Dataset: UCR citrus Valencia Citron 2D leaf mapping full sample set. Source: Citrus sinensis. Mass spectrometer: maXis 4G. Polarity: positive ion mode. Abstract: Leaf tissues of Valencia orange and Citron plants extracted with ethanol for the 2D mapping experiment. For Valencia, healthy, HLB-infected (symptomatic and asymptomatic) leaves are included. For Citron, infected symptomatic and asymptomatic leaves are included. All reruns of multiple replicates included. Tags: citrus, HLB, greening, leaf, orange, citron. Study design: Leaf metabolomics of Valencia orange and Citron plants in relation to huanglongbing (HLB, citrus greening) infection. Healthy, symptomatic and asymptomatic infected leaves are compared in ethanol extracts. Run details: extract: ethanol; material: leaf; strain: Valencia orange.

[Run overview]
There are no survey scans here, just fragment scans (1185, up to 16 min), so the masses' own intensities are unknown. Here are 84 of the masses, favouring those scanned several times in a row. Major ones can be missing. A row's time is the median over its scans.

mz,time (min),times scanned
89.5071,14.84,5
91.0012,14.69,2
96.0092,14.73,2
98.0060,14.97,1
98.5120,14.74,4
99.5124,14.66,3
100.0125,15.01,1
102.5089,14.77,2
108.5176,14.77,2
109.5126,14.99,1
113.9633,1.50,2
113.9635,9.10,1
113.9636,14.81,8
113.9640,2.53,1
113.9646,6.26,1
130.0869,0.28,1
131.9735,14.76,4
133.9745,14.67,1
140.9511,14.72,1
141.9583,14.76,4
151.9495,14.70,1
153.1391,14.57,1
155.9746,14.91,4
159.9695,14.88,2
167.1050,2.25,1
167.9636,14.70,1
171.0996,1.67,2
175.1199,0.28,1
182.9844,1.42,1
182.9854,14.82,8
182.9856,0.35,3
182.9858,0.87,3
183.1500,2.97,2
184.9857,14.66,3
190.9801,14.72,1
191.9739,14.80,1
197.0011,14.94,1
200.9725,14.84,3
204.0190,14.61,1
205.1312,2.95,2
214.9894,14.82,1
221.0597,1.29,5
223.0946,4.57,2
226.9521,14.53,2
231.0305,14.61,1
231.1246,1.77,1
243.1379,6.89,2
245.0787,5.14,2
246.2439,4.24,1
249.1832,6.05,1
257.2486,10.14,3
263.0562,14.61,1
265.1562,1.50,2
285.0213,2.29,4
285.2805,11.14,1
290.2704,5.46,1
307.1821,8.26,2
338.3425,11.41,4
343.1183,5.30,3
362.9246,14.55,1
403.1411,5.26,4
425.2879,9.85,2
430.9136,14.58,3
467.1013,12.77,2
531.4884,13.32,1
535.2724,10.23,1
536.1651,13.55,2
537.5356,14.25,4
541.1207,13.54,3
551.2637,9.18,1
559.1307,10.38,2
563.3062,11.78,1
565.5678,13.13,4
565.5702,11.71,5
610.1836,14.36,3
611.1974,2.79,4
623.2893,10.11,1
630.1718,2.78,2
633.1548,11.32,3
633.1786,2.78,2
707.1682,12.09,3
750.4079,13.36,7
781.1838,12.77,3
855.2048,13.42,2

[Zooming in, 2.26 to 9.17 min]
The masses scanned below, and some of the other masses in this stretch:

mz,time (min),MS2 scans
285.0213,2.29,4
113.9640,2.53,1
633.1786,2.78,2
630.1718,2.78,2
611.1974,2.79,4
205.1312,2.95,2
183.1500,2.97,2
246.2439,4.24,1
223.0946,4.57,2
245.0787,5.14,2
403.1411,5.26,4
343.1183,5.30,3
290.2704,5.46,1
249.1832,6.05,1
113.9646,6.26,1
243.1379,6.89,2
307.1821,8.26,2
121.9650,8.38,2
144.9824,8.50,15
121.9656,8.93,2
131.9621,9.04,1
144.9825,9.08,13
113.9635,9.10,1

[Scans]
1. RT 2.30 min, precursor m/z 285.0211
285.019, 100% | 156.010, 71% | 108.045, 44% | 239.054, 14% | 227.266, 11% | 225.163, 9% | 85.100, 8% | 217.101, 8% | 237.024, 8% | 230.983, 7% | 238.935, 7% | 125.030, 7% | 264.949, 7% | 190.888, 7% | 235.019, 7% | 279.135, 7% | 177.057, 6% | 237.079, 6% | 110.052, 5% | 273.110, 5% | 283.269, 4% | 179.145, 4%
Sulfaclozine, Nc1ccc(S(=O)(=O)Nc2cncc(Cl)n2)cc1 or a close isomer (C10H9ClN4O2S, [M+H]+). Class: Benzene and substituted derivatives.
Chance of each structure for C10H9ClN4O2S [M+H]+: Sulfaclozine, Nc1ccc(S(=O)(=O)Nc2cncc(Cl)n2)cc1 0.33; Sulfachloropyridazine, Nc1ccc(S(=O)(=O)Nc2ccc(Cl)nn2)cc1 0.19; other 0.48

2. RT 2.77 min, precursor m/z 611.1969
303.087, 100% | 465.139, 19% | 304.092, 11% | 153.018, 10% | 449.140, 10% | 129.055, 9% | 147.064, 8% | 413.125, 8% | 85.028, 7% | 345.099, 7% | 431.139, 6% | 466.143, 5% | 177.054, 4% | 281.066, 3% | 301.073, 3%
Peaks explained: 465.139 C22H25O11+, 303.087 C16H15O6+, 153.018 C7H5O4+. Neohesperidin, COc1ccc(C2CC(=O)c3c(O)cc(OC4OC(CO)C(O)C(O)C4OC4OC(C)C(O)C(O)C4O)cc3O2)cc1O or a close isomer (C28H34O15, [M+H]+).

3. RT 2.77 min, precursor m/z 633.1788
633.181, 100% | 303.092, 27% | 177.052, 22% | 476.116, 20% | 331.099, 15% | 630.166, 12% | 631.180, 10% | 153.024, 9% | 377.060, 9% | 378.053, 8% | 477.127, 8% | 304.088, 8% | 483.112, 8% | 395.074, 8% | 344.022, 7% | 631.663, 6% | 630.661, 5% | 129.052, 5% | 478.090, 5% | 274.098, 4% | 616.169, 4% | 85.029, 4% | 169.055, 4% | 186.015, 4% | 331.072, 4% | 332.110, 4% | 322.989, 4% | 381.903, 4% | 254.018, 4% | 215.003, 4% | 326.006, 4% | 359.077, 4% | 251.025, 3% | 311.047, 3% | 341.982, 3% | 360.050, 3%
Comes out with scan 2, and the two masses fit one molecule, C28H34O15, as [M+H]+ there and [M+Na]+ here. The ion is then C28H34NaO15+.
Chance of each structure for C28H34O15 [M+Na]+: Hesperidin, COc1ccc(C2CC(=O)c3c(O)cc(OC4OC(COC5OC(C)C(O)C(O)C5O)C(O)C(O)C4O)cc3O2)cc1O 0.28; COc1cc(C2CC(=O)c3c(O)cc(OC4OC(CO)C(O)C(O)C4OC4OC(C)C(O)C(O)C4O)cc3O2)ccc1O 0.11; Clematin, COc1cc(C2CC(=O)c3c(O)cc(OC4OC(COC5OC(C)C(O)C(O)C5O)C(O)C(O)C4O)cc3O2)ccc1O 0.09; Neohesperidin, COc1ccc(C2CC(=O)c3c(O)cc(OC4OC(CO)C(O)C(O)C4OC4OC(C)C(O)C(O)C4O)cc3O2)cc1O 0.05; COc1ccc(C=CC(=O)c2c(O)cc(OC3OC(CO)C(O)C(O)C3OC3OC(C)C(O)C(O)C3O)cc2O)cc1O 0.03; other 0.44

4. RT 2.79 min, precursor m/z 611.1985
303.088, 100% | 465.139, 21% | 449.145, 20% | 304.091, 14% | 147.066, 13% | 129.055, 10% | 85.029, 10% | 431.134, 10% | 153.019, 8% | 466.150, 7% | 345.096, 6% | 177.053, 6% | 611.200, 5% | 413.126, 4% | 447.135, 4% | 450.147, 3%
Losses: C6H10O4 (an anhydro-deoxyhexose) to 465.139. C28H34O15, seen as [M+H]+. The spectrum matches Hesperidin, COc1ccc(C2CC(=O)c3c(O)cc(OC4OC(COC5OC(C)C(O)C(O)C5O)C(O)C(O)C4O)cc3O2)cc1O (MSI level 2). Could also be Neohesperidin (COc1ccc(C2CC(=O)c3c(O)cc(OC4OC(CO)C(O)C(O)C4OC4OC(C)C(O)C(O)C4O)cc3O2)cc1O).

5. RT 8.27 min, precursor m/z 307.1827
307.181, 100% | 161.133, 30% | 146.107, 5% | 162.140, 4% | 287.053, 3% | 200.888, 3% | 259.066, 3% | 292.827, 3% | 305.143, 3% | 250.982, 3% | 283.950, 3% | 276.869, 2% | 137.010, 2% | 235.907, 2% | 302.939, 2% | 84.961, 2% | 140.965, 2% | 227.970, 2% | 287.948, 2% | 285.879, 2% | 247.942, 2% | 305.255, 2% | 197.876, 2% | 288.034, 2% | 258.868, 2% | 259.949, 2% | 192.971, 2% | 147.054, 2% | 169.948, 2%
Best ion formula, uncertain: C20H23N2O+.

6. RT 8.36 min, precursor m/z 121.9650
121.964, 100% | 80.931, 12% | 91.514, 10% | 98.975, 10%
Likely inorganic or metal-containing ion. This scan alone may not settle the call.

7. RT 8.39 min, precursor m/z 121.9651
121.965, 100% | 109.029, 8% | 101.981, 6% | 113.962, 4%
Likely inorganic or metal-containing ion. This scan alone may not settle the call.

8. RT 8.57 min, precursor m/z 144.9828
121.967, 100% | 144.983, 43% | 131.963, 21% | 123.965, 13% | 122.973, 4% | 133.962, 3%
Best ion formula, uncertain: C2H7ClO3P+. This scan alone may not settle the call. Some main peaks are unassigned, so the spectrum may be mixed.

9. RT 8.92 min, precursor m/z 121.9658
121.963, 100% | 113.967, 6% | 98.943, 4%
Likely inorganic or metal-containing ion.

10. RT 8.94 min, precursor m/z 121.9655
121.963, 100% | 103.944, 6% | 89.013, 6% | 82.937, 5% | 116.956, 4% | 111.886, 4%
Likely inorganic or metal-containing ion. This scan alone may not settle the call.

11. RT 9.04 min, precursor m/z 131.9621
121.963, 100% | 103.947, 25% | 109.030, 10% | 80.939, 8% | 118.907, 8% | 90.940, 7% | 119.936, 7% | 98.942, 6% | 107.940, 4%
Likely inorganic or metal-containing ion.

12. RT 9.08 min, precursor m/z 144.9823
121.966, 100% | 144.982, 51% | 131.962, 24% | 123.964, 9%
Likely inorganic or metal-containing ion.

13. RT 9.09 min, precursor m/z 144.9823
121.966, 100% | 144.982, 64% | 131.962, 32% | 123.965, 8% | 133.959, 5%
Likely inorganic or metal-containing ion.

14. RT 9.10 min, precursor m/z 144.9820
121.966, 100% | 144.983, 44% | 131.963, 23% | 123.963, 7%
Likely inorganic or metal-containing ion.

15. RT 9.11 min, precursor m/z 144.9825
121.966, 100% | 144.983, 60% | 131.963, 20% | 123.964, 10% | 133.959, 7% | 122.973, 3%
Likely inorganic or metal-containing ion.

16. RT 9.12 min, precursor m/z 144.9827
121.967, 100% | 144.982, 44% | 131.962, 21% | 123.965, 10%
Best ion formula, uncertain: C2H7ClO3P+. This scan alone may not settle the call. Some main peaks are unassigned, so the spectrum may be mixed.

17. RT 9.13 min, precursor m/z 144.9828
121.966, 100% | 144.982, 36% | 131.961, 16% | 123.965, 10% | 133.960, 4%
Best ion formula, uncertain: C2H7ClO3P+. This scan alone may not settle the call. Some main peaks are unassigned, so the spectrum may be mixed.

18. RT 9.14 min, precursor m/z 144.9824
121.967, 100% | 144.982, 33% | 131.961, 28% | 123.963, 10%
Likely inorganic or metal-containing ion.

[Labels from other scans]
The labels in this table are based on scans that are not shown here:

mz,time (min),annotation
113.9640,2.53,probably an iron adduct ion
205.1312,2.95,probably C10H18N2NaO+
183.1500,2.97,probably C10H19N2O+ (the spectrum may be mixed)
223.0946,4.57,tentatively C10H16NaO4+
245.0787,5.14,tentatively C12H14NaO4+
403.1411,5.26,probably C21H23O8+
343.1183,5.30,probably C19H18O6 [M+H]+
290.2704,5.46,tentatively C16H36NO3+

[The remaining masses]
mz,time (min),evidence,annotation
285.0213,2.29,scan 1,"Sulfaclozine or an isomer, C10H9ClN4O2S [M+H]+, often an added standard"
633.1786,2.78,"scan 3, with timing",probably [M+Na]+ of the molecule that gives 611.1974 (Neohesperidin or an isomer)
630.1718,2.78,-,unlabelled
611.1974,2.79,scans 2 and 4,"Neohesperidin or an isomer, C28H34O15 [M+H]+"
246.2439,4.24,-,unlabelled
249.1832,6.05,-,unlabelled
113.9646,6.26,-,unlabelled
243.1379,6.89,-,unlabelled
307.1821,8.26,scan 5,tentatively C20H23N2O+
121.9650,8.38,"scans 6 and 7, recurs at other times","probably an inorganic or metal-containing ion (perhaps background, or a peak's tail)"
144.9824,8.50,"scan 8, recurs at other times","tentatively C2H7ClO3P+ (the spectrum may be mixed) (perhaps background, or a peak's tail)"
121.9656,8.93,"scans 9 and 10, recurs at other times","probably an inorganic or metal-containing ion (perhaps background, or a peak's tail)"
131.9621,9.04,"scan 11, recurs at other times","probably an inorganic or metal-containing ion (perhaps background, or a peak's tail)"
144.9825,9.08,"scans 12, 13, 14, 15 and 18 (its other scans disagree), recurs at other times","probably an inorganic or metal-containing ion (perhaps background, or a peak's tail)"
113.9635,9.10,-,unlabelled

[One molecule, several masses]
- At 2.79 min, 2 masses probably come from one molecule, Neohesperidin or an isomer (C28H34O15): 611.1974 [M+H]+ and 633.1786 [M+Na]+.